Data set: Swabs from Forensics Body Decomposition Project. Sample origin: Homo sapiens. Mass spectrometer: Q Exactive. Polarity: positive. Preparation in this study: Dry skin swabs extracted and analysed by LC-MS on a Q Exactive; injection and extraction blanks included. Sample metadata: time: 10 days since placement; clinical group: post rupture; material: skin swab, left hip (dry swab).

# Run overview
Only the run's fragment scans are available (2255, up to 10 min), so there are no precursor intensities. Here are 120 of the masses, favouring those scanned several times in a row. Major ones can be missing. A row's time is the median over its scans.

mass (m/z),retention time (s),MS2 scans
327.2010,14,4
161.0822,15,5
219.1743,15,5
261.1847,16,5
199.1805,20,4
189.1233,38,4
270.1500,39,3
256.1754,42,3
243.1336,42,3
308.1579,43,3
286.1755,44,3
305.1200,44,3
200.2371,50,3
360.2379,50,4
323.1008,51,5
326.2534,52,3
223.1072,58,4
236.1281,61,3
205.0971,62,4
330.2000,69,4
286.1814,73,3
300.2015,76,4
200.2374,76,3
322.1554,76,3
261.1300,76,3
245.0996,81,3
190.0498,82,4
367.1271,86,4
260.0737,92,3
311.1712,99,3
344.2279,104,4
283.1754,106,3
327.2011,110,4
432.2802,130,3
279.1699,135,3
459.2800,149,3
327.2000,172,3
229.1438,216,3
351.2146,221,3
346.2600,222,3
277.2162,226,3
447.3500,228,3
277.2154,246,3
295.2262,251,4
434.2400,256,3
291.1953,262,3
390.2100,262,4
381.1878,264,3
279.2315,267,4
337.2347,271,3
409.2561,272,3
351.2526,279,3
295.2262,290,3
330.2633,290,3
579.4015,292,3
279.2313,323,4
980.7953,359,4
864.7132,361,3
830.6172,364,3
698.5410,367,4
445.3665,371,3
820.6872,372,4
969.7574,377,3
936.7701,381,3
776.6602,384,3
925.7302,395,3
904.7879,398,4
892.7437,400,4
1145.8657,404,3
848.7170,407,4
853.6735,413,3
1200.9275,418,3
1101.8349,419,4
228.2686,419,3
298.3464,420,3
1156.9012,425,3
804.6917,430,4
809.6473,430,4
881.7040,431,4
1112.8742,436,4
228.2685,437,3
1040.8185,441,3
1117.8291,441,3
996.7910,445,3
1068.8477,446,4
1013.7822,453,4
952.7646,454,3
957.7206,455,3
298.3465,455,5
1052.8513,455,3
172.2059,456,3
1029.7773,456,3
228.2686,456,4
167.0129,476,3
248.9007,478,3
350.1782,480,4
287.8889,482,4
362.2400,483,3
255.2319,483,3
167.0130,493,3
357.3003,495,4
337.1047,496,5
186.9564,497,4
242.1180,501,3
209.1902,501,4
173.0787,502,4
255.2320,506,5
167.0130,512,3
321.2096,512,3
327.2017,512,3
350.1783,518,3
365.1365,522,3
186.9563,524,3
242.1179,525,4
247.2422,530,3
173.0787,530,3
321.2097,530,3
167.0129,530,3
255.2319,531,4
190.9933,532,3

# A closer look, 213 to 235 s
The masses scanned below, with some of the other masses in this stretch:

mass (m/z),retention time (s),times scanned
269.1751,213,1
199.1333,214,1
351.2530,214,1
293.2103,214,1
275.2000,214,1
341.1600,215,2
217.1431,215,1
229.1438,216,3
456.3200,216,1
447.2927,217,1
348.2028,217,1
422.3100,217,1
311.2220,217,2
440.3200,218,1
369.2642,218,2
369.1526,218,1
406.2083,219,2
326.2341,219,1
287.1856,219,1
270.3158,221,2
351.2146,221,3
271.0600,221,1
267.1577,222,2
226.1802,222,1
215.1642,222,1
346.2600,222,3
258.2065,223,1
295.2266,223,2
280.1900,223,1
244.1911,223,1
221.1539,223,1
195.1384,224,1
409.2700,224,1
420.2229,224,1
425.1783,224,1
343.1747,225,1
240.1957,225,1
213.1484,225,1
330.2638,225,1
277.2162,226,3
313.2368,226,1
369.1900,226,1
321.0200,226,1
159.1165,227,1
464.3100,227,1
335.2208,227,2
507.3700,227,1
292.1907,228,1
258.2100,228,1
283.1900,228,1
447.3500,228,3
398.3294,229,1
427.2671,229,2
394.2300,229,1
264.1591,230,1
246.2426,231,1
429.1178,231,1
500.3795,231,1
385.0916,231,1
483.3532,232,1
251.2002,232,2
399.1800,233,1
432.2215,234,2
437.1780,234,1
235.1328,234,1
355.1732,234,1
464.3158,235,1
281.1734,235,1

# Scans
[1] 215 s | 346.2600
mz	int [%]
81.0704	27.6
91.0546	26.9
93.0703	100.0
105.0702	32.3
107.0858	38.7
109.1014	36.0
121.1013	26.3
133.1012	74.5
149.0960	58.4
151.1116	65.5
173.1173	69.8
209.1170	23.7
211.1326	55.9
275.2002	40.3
Best ion formula, uncertain: C18H36NO5+. Another ion of the same compound would help confirm this.
Peak assignments:
81.0704: C6H9+
91.0546: C7H7+
93.0703: C7H9+
105.0702: C8H9+
107.0858: C8H11+
109.1014: C8H13+
121.1013: C9H13+
149.0960: C10H13O+
151.1116: C10H15O+
173.1173: C9H17O3+ (C9H19NO2 lost)
275.2002: C18H27O2+

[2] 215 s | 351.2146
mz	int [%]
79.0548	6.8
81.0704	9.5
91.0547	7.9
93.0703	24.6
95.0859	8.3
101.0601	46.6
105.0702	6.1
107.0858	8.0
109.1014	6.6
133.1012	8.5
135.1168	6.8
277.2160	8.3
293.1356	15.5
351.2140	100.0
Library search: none. Ranked ion formulas (unconfirmed): C18H32NaO5+, score 0.09. Losses from the precursor: C2H2O3 to 277.2160. By mass alone: 135.1168 C10H15+, 109.1014 C8H13+, 107.0858 C8H11+, 105.0702 C8H9+, 101.0601 C5H9O2+, 95.0859 C7H11+, 93.0703 C7H9+, 91.0547 C7H7+, 81.0704 C6H9+, 79.0548 C6H7+. Commonly read as 91.0547 (benzyl or tropylium), though other structures fit.

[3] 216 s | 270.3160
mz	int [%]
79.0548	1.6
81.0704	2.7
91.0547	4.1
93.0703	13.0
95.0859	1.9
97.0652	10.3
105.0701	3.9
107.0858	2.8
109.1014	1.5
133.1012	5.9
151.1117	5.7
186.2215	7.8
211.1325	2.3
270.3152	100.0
Best ion formula, uncertain: C18H40N+. This scan alone may not settle the call.

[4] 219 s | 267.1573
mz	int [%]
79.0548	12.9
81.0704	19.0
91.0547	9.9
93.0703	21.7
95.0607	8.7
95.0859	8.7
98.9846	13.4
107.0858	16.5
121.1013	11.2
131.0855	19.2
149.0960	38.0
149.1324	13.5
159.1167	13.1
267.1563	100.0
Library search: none. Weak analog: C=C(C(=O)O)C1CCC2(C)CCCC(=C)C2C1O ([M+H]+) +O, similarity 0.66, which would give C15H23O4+. Ranked ion formulas (unconfirmed): C15H23O4+, score 0.13. By mass alone: 159.1167 C12H15+, 149.1324 C11H17+, 131.0855 C10H11+, 121.1013 C9H13+, 95.0859 C7H11+, 95.0607 C5H7N2+, 81.0704 C6H9+.

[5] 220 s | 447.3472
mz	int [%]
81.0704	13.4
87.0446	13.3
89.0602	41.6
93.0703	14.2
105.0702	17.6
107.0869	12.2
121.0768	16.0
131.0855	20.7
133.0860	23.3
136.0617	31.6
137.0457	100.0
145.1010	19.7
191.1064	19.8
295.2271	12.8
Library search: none. No formula scored well. By mass alone: 145.1010 C11H13+, 131.0855 C10H11+, 105.0702 C8H9+, 93.0703 C7H9+, 89.0602 C4H9O2+, 87.0446 C4H7O2+, 81.0704 C6H9+. Commonly read as 89.0602 (polyethylene glycol unit), though other structures fit.

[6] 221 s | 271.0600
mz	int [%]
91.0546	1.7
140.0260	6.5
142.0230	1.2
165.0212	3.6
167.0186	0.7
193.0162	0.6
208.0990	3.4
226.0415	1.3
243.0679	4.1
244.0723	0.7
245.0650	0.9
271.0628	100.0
Ion C15H12ClN2O+, likely [M+H]+ of C15H11ClN2O; structure open.
Peak assignments:
91.0546: C7H7+ (C8H5ClN2O lost)
140.0260: C7H7ClN+ (C8H5NO lost)
165.0212: C8H6ClN2+ (C7H6O lost)
193.0162: C9H6ClN2O+ (C6H6 lost)
208.0990: C14H12N2+•
226.0415: C14H9ClN+ (CH3NO lost)
243.0679: C14H12ClN2+ (CO lost)
271.0628: C15H12ClN2O+ precursor

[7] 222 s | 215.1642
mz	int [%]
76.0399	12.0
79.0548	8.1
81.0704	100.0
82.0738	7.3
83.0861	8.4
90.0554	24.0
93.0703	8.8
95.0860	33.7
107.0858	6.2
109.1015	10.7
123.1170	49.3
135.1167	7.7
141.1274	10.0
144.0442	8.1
Ion C12H23O3+, likely [M+H]+ of C12H22O3; structure open.
Peak assignments:
79.0548: C6H7+
81.0704: C6H9+ (C6H14O3 lost)
83.0861: C6H11+ (C6H12O3 lost)
93.0703: C7H9+
95.0860: C7H11+ (C5H12O3 lost)
107.0858: C8H11+
109.1015: C8H13+ (C4H10O3 lost)
123.1170: C9H15+ (C3H8O3 lost)
135.1167: C10H15+
141.1274: C9H17O+ (C3H6O2 lost)

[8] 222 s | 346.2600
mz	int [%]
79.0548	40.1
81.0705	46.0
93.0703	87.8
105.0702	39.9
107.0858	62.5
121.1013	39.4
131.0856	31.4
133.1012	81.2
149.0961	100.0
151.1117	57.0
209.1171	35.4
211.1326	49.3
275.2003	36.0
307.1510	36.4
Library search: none. Ranked ion formulas (unconfirmed): C18H36NO5+, score 0.24. By mass alone: 131.0856 C10H11+, 121.1013 C9H13+, 107.0858 C8H11+, 105.0702 C8H9+, 93.0703 C7H9+, 81.0705 C6H9+, 79.0548 C6H7+.

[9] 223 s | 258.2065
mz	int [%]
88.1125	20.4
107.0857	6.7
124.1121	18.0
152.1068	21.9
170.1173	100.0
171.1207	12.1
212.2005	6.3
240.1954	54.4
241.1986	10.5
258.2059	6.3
Ion C14H28NO3+, likely [M+H]+ of C14H27NO3; structure open.
Peak assignments:
88.1125: C5H14N+ (C9H14O3 lost)
107.0857: C8H11+
124.1121: C8H14N+ (C6H14O3 lost)
170.1173: C9H16NO2+ (C5H12O lost)
212.2005: C13H26NO+ (CH2O2 lost)
240.1954: C14H26NO2+ (H2O lost)
258.2059: C14H28NO3+ precursor
Structure candidates for C14H27NO3 [M+H]+, most likely first:
9-oxo-9-(pentylamino)nonanoic acid, CCCCCNC(=O)CCCCCCCC(=O)O, p=0.26
CCC(C)CNC(=O)CCCCCCCC(=O)O (in silico), p=0.07
none of these, p=0.67

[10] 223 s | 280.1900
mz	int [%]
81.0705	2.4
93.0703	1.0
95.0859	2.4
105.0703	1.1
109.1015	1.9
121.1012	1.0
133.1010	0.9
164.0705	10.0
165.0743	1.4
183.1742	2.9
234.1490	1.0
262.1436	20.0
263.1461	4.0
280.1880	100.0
Elutes with scan 9, and together they fit one molecule, C14H27NO3, as [M+H]+ there and [M+Na]+ here. Going by this scan only: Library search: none. No formula scored well. By mass alone: 109.1015 C8H13+, 105.0703 C8H9+, 95.0859 C7H11+, 93.0703 C7H9+, 81.0705 C6H9+.

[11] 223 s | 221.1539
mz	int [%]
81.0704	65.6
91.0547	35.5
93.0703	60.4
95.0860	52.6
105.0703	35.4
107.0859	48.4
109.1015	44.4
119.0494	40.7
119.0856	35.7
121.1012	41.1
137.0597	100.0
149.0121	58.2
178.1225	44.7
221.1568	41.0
Composition C14H21O2+; not identified further.
Peak assignments:
81.0704: C6H9+ (C8H12O2 lost)
91.0547: C7H7+ (C7H14O2 lost)
93.0703: C7H9+ (C7H12O2 lost)
95.0860: C7H11+ (C7H10O2 lost)
105.0703: C8H9+ (C6H12O2 lost)
107.0859: C8H11+ (C6H10O2 lost)
109.1015: C8H13+ (C6H8O2 lost)
119.0494: C8H7O+ (C6H14O lost)
119.0856: C9H11+ (C5H10O2 lost)
121.1012: C9H13+ (C5H8O2 lost)
137.0597: C8H9O2+ (C6H12 lost)

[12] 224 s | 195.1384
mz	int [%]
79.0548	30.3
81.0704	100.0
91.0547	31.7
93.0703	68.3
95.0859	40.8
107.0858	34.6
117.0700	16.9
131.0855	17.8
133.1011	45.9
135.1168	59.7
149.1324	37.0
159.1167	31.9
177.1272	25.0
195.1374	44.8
Composition C12H19O2+; not identified further.
Peak assignments:
79.0548: C6H7+ (C6H12O2 lost)
81.0704: C6H9+ (C6H10O2 lost)
91.0547: C7H7+ (C5H12O2 lost)
93.0703: C7H9+ (C5H10O2 lost)
95.0859: C7H11+ (C5H8O2 lost)
107.0858: C8H11+ (C4H8O2 lost)
117.0700: C9H9+
131.0855: C10H11+
135.1168: C10H15+ (C2H4O2 lost)
149.1324: C11H17+ (CH2O2 lost)
159.1167: C12H15+ (2 H2O lost)
177.1272: C12H17O+ (H2O lost)
195.1374: C12H19O2+ precursor

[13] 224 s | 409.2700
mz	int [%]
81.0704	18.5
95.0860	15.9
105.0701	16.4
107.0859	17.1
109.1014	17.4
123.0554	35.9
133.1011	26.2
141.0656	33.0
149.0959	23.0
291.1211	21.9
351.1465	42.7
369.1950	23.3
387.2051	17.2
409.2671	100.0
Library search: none. No formula scored well. By mass alone: 141.0656 C6H9N2O2+, 109.1014 C8H13+, 107.0859 C8H11+, 105.0701 C8H9+, 95.0860 C7H11+, 81.0704 C6H9+.

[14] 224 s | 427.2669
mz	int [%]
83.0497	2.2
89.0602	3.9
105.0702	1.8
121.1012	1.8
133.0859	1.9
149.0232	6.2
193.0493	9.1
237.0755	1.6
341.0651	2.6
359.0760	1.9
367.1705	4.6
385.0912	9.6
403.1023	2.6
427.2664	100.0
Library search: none. No formula scored well. By mass alone: 121.1012 C9H13+, 105.0702 C8H9+, 89.0602 C4H9O2+, 83.0497 C5H7O+. Commonly read as 89.0602 (polyethylene glycol unit), though other structures fit.

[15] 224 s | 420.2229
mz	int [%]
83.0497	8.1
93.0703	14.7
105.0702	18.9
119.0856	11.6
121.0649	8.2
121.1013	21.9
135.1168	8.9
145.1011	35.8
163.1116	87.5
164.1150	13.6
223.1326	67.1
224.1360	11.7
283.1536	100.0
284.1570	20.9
Ion C19H34NO9+, likely [M+NH4]+ of C19H30O9; structure open.
Peak assignments:
83.0497: C5H7O+
93.0703: C7H9+
105.0702: C8H9+
119.0856: C9H11+
121.0649: C8H9O+
121.1013: C9H13+
135.1168: C10H15+
145.1011: C11H13+
163.1116: C11H15O+
223.1326: C13H19O3+ (C6H15NO6 lost)
283.1536: C15H23O5+ (C4H11NO4 lost)
Structure candidates for C19H30O9 [M+NH4]+, most likely first:
CC(=O)OCC(OC(C)=O)C(OC(C)=O)C1OC(C)(C)CC(OC(C)=O)C1C, p=0.07
CCC(OC(C)=O)C(C)C1OC(OC(C)=O)(C(=O)OC)CC(OC(C)=O)C1C, p=0.03
none of these, p=0.90

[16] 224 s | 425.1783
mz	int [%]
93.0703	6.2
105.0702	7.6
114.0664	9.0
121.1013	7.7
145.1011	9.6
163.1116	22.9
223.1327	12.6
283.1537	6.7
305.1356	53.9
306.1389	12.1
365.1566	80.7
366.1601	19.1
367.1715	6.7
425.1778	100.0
Elutes with scan 15, and the two masses fit one molecule, C19H30O9, as [M+NH4]+ there and [M+Na]+ here. So this ion is probably C19H30NaO9+.
Peak assignments:
93.0703: C7H9+
105.0702: C8H9+
121.1013: C9H13+
145.1011: C11H13+
163.1116: C11H15O+
223.1327: C13H19O3+
305.1356: C15H22NaO5+ (C4H8O4 lost)
365.1566: C17H26NaO7+ (C2H4O2 lost)
367.1715: C17H28NaO7+ (C2H2O2 lost)
425.1778: C19H30NaO9+ precursor
Structure candidates for C19H30O9 [M+Na]+, most likely first:
CCC(OC(C)=O)C(C)C1OC(OC(C)=O)(C(=O)OC)CC(OC(C)=O)C1C, p=0.07
CC(=O)OCC(OC(C)=O)C(OC(C)=O)C1OC(C)(C)CC(OC(C)=O)C1C, p=0.05
CCC(OC(C)=O)C(OC(C)=O)C1OC(C)(C(=O)OC)CC(OC(C)=O)C1C, p=0.04
CCC(OC(C)=O)C(OC(C)=O)C1OC(OC(C)=O)(C(=O)OC)CC(C)C1C, p=0.04
none of these, p=0.80

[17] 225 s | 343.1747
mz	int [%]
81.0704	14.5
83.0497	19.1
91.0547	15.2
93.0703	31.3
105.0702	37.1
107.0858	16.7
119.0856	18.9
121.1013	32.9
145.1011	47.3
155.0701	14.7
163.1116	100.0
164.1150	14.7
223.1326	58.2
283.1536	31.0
Ion C17H27O7+, likely [M+H]+ of C17H26O7; structure open. Class: Carboxylic acids and derivatives.
Peak assignments:
81.0704: C6H9+
83.0497: C5H7O+
91.0547: C7H7+
93.0703: C7H9+
105.0702: C8H9+
107.0858: C8H11+
119.0856: C9H11+
121.1013: C9H13+
145.1011: C11H13+ (C6H14O7 lost)
155.0701: C8H11O3+ (C9H16O4 lost)
163.1116: C11H15O+ (C6H12O6 lost)
223.1326: C13H19O3+ (C4H8O4 lost)
283.1536: C15H23O5+ (C2H4O2 lost)

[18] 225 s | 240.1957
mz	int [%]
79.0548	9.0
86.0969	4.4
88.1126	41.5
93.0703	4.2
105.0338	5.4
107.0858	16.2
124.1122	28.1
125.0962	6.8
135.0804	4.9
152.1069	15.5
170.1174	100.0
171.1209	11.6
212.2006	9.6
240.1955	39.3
Appears at about the same time as scan 9, and together they fit one molecule, C14H27NO3, as [M+H]+ there and [M+H-H2O]+ here. The ion is then C14H26NO2+.
Peak assignments:
79.0548: C6H7+ (C8H19NO2 lost)
86.0969: C5H12N+ (C9H14O2 lost)
88.1126: C5H14N+ (C9H12O2 lost)
93.0703: C7H9+ (C7H17NO2 lost)
105.0338: C7H5O+
107.0858: C8H11+ (C6H15NO2 lost)
124.1122: C8H14N+ (C6H12O2 lost)
125.0962: C8H13O+ (C6H13NO lost)
152.1069: C9H14NO+ (C5H12O lost)
170.1174: C9H16NO2+ (C5H10 lost)
212.2006: C13H26NO+ (CO lost)
240.1955: C14H26NO2+ precursor
Structure candidates for C14H27NO3 [M+H-H2O]+, most likely first:
9-oxo-9-(pentylamino)nonanoic acid, CCCCCNC(=O)CCCCCCCC(=O)O, p=0.09
CCC(C)CNC(=O)CCCCCCCC(=O)O (in silico), p=0.05
none of these, p=0.86

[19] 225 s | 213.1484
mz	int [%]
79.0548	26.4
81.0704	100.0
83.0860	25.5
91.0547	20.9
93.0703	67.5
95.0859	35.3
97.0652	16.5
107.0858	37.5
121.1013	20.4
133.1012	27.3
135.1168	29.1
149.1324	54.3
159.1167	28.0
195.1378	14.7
Composition C12H21O3+; not identified further.
Peak assignments:
79.0548: C6H7+ (C6H14O3 lost)
81.0704: C6H9+ (C6H12O3 lost)
83.0860: C6H11+ (C6H10O3 lost)
91.0547: C7H7+
93.0703: C7H9+ (C5H12O3 lost)
95.0859: C7H11+ (C5H10O3 lost)
97.0652: C6H9O+ (C6H12O2 lost)
107.0858: C8H11+ (C4H10O3 lost)
121.1013: C9H13+ (C3H8O3 lost)
135.1168: C10H15+ (C2H6O3 lost)
149.1324: C11H17+ (CH2O2 + H2O lost)
159.1167: C12H15+ (3 H2O lost)
195.1378: C12H19O2+ (H2O lost)

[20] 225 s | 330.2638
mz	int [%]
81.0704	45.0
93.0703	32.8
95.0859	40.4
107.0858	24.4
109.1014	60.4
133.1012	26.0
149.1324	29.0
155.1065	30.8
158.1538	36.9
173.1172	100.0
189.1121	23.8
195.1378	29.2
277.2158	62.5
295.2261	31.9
Composition C18H36NO4+; not identified further.
Peak assignments:
81.0704: C6H9+
93.0703: C7H9+
95.0859: C7H11+
107.0858: C8H11+
109.1014: C8H13+
149.1324: C11H17+
155.1065: C9H15O2+ (C9H21NO2 lost)
158.1538: C9H20NO+ (C9H16O3 lost)
173.1172: C9H17O3+ (C9H19NO lost)
189.1121: C9H17O4+ (C9H19N lost)
277.2158: C18H29O2+ (2 H2O + NH3 lost)
295.2261: C18H31O3+ (H2O + NH3 lost)

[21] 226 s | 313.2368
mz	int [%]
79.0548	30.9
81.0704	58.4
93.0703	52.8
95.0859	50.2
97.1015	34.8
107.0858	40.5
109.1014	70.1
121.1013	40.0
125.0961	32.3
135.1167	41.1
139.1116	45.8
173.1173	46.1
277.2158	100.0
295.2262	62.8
Composition C18H33O4+; not identified further.
Peak assignments:
79.0548: C6H7+
81.0704: C6H9+
93.0703: C7H9+
95.0859: C7H11+
97.1015: C7H13+
107.0858: C8H11+
109.1014: C8H13+
121.1013: C9H13+ (C9H20O4 lost)
125.0961: C8H13O+ (C10H20O3 lost)
135.1167: C10H15+ (C8H18O4 lost)
139.1116: C9H15O+ (C9H18O3 lost)
173.1173: C9H17O3+ (C9H16O lost)
277.2158: C18H29O2+ (2 H2O lost)
295.2262: C18H31O3+ (H2O lost)

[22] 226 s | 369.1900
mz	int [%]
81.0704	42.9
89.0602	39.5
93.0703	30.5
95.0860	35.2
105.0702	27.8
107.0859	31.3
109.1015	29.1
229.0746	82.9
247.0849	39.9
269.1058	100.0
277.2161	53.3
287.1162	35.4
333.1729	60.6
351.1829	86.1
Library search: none. No formula scored well. By mass alone: 109.1015 C8H13+, 107.0859 C8H11+, 105.0702 C8H9+, 95.0860 C7H11+, 93.0703 C7H9+, 89.0602 C4H9O2+, 81.0704 C6H9+. Commonly read as 89.0602 (polyethylene glycol unit), though other structures fit.

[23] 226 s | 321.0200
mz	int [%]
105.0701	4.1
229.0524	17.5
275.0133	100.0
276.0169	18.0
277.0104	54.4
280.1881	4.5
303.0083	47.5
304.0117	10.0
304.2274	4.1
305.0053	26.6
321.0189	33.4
Ion C15H11Cl2N2O2+, likely [M+H]+ of C15H10Cl2N2O2; structure open.
Peak assignments:
105.0701: C8H9+
229.0524: C13H10ClN2+ (C2HClO2 lost)
275.0133: C14H9Cl2N2+ (CH2O2 lost)
303.0083: C15H9Cl2N2O+ (H2O lost)
321.0189: C15H11Cl2N2O2+ precursor
Structure candidates for C15H10Cl2N2O2 [M+H]+, most likely first:
lorazepam, O=C1Nc2ccc(Cl)cc2C(c2ccccc2Cl)=NC1O, p=0.26
3,7-dichloro-4-hydroxy-5-phenyl-3H-1,4-benzodiazepin-2-one, O=C1N=c2ccc(Cl)cc2=C(c2ccccc2)N(O)C1Cl, p=0.09
none of these, p=0.65

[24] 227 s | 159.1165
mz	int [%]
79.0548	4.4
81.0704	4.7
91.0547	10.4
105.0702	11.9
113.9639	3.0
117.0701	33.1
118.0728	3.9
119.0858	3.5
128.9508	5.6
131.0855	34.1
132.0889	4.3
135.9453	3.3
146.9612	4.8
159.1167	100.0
Composition C12H15+; not identified further.
Peak assignments:
79.0548: C6H7+ (C6H8 lost)
81.0704: C6H9+ (C6H6 lost)
91.0547: C7H7+ (C5H8 lost)
105.0702: C8H9+ (C4H6 lost)
117.0701: C9H9+ (C3H6 lost)
119.0858: C9H11+ (C3H4 lost)
131.0855: C10H11+ (C2H4 lost)
159.1167: C12H15+ precursor
Structure candidates for C12H16O [M+H-H2O]+, most likely first:
4,6-dimethyl-1,2,3,4-tetrahydronaphthalen-1-ol, Cc1ccc2c(c1)C(C)CCC2O, p=0.09
1,6-dimethyl-3,4-dihydro-2H-naphthalen-1-ol, Cc1ccc2c(c1)CCCC2(C)O, p=0.09
4,5-dimethyl-1,2,3,4-tetrahydronaphthalen-1-ol, Cc1cccc2c1C(C)CCC2O, p=0.05
2,2,5-trimethyl-1,3-dihydroinden-1-ol, Cc1ccc2c(c1)CC(C)(C)C2O, p=0.03
none of these, p=0.74

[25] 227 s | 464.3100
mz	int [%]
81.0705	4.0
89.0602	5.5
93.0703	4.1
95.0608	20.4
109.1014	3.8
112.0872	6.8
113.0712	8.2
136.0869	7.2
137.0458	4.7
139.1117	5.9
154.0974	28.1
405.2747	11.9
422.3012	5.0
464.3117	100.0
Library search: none. Ranked ion formulas (unconfirmed): C25H42N3O5+, score 0.36. Losses from the precursor: C2H2O to 422.3012. By mass alone: 154.0974 C7H12N3O+, 136.0869 C7H10N3+, 113.0712 C5H9N2O+, 109.1014 C8H13+, 95.0608 C5H7N2+, 93.0703 C7H9+, 89.0602 C4H9O2+, 81.0705 C6H9+. Commonly read as 89.0602 (polyethylene glycol unit), though other structures fit.

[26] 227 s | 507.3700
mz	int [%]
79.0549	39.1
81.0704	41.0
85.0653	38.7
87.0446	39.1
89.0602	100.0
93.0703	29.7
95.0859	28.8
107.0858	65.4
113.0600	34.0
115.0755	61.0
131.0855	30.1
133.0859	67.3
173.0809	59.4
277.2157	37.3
Best ion formula, uncertain: C30H51O6+. This scan alone may not settle the call.
Peak assignments:
79.0549: C6H7+
81.0704: C6H9+
85.0653: C5H9O+
87.0446: C4H7O2+
93.0703: C7H9+
95.0859: C7H11+
107.0858: C8H11+
113.0600: C6H9O2+
115.0755: C6H11O2+
131.0855: C10H11+
173.0809: C8H13O4+
277.2157: C18H29O2+

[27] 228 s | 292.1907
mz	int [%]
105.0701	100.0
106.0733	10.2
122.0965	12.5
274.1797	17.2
Ion C17H26NO3+, likely [M+H]+ of C17H25NO3; structure open. Class: Fatty Acyls.
Peak assignments:
105.0701: C8H9+ (C9H17NO3 lost)
122.0965: C8H12N+ (C9H14O3 lost)
274.1797: C17H24NO2+ (H2O lost)
Structure candidates for C17H25NO3 [M+H]+, most likely first:
9-oxo-9-(2-phenylethylamino)nonanoic acid, O=C(O)CCCCCCCC(=O)NCCc1ccccc1 (in silico), p=0.21
9-hydroxy-8-oxo-N-(2-phenylethyl)nonanamide, O=C(CO)CCCCCCC(=O)NCCc1ccccc1, p=0.05
none of these, p=0.74

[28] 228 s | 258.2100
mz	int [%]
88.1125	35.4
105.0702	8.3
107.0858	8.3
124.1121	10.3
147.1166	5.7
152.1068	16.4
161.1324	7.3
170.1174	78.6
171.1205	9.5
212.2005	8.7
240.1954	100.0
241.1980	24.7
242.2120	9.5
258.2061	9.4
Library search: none. No formula scored well.

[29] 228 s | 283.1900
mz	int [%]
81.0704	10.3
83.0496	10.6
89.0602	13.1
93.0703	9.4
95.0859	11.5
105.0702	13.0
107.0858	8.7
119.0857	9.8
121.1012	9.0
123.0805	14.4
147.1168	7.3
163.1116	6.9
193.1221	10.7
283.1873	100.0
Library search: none. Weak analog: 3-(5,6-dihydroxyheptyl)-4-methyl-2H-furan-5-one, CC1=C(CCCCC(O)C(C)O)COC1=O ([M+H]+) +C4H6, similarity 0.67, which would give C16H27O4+. Ranked ion formulas (unconfirmed): C16H27O4+, score 0.85. The first would be C16H26O4 as [M+H]+. Under C16H27O4+: fragment formulas: 193.1221 C12H17O2+, 163.1116 C11H15O+, 147.1168 C11H15+, 123.0805 C8H11O+, 121.1012 C9H13+, 119.0857 C9H11+, 107.0858 C8H11+, 105.0702 C8H9+, 95.0859 C7H11+, 93.0703 C7H9+, 83.0496 C5H7O+, 81.0704 C6H9+.

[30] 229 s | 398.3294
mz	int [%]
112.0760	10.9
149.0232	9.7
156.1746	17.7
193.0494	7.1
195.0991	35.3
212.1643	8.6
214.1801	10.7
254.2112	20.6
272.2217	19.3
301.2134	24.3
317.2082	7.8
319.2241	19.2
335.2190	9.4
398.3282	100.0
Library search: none. No formula scored well. By mass alone: 156.1746 C10H22N+.

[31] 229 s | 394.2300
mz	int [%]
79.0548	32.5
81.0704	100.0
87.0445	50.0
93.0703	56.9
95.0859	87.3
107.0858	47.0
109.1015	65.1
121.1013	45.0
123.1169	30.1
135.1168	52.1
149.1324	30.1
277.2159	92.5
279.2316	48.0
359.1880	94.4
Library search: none. No formula scored well. By mass alone: 149.1324 C11H17+, 135.1168 C10H15+, 123.1169 C9H15+, 121.1013 C9H13+, 109.1015 C8H13+, 107.0858 C8H11+, 95.0859 C7H11+, 93.0703 C7H9+, 87.0445 C4H7O2+, 81.0704 C6H9+, 79.0548 C6H7+.

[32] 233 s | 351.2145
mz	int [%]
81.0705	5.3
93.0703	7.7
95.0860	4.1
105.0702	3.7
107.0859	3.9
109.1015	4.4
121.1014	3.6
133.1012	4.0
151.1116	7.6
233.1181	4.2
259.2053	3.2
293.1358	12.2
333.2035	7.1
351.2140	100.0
Best ion formula, uncertain: C18H32NaO5+. Another ion of the same compound would help confirm this.
Peak assignments:
81.0705: C6H9+
93.0703: C7H9+
95.0860: C7H11+
105.0702: C8H9+
107.0859: C8H11+
109.1015: C8H13+
121.1014: C9H13+
151.1116: C10H15O+
259.2053: C18H27O+
293.1358: C14H22NaO5+ (C4H10 lost)
333.2035: C18H30NaO4+ (H2O lost)
351.2140: C18H32NaO5+ precursor

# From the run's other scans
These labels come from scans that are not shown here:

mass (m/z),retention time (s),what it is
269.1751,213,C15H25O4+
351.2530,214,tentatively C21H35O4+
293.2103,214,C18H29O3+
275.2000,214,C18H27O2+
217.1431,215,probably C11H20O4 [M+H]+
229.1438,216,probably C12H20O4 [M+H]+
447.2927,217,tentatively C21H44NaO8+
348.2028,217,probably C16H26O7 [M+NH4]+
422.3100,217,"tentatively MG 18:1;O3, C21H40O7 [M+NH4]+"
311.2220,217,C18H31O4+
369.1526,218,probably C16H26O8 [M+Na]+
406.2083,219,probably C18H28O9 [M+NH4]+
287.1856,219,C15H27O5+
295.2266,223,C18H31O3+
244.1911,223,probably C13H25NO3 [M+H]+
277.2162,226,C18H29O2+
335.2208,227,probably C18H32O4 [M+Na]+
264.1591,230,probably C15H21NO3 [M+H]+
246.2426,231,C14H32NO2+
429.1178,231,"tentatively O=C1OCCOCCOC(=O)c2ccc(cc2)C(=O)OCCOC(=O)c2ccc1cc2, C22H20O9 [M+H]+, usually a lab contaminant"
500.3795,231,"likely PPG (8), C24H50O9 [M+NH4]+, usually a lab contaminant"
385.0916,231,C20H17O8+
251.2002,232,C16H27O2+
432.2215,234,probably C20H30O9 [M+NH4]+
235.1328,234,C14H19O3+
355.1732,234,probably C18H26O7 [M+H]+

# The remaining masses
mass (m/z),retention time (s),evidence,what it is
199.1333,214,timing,probably [M+H-H2O]+ of the molecule that gives 217.1431 (C11H20O4)
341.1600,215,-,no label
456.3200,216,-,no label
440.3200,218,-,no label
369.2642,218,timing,probably [M+H-2H2O]+ of the molecule that gives 422.3100 (tentatively MG 18:1;O3)
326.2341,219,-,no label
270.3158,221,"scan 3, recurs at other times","tentatively C18H40N+ (perhaps background, or a peak's tail)"
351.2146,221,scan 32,tentatively C18H32NaO5+
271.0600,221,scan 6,probably C15H11ClN2O [M+H]+
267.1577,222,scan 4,no label
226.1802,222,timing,probably [M+H-H2O]+ of the molecule that gives 244.1911 (C13H25NO3)
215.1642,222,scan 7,probably C12H22O3 [M+H]+
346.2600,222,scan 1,tentatively C18H36NO5+
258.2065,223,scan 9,probably C14H27NO3 [M+H]+
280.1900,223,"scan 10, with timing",probably [M+Na]+ of the molecule that gives 258.2065 (C14H27NO3)
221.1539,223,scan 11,C14H21O2+
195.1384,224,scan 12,C12H19O2+
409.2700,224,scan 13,no label
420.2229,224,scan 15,probably C19H30O9 [M+NH4]+
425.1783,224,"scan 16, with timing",probably [M+Na]+ of the molecule that gives 420.2229 (C19H30O9)
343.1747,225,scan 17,probably C17H26O7 [M+H]+
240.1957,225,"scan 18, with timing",probably [M+H-H2O]+ of the molecule that gives 258.2065 (C14H27NO3)
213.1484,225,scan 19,C12H21O3+
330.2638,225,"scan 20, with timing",probably [M+NH4]+ of the molecule that gives 335.2208 (C18H32O4)
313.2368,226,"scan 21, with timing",probably [M+H]+ of the molecule that gives 335.2208 (C18H32O4)
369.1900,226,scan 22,no label
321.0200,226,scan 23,probably C15H10Cl2N2O2 [M+H]+
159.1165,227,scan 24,C12H15+
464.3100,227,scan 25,no label
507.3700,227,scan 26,tentatively C30H51O6+
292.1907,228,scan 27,probably C17H25NO3 [M+H]+
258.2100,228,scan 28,no label
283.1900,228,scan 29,no label
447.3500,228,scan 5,no label
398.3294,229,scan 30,no label
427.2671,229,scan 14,no label
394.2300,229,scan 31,no label
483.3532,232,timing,"probably [M+H]+ of the molecule that gives 500.3795 (likely PPG (8)), usually a lab contaminant"
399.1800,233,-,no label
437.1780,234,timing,probably [M+Na]+ of the molecule that gives 432.2215 (C20H30O9)
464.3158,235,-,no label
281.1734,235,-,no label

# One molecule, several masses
- At 215 s, 2 masses probably come from one molecule, C11H20O4: 217.1431 [M+H]+ and 199.1333 [M+H-H2O]+.
- At 217 s, 2 masses probably come from one molecule, tentatively MG 18:1;O3 (C21H40O7): 422.3100 [M+NH4]+ and 369.2642 [M+H-2H2O]+.
- At 223 s, 3 masses probably come from one molecule, C14H27NO3: 258.2065 [M+H]+, 280.1900 [M+Na]+ and 240.1957 [M+H-H2O]+.
- At 223 s, 2 masses probably come from one molecule, C13H25NO3: 244.1911 [M+H]+ and 226.1802 [M+H-H2O]+.
- At 224 s, 2 masses probably come from one molecule, C19H30O9: 420.2229 [M+NH4]+ and 425.1783 [M+Na]+.
- At 227 s, 3 masses probably come from one molecule, C18H32O4: 335.2208 [M+Na]+, 313.2368 [M+H]+ and 330.2638 [M+NH4]+.
- At 231 s, 2 masses probably come from one molecule, likely PPG (8) (C24H50O9), usually a lab contaminant: 500.3795 [M+NH4]+ and 483.3532 [M+H]+.
- At 234 s, 2 masses probably come from one molecule, C20H30O9: 432.2215 [M+NH4]+ and 437.1780 [M+Na]+.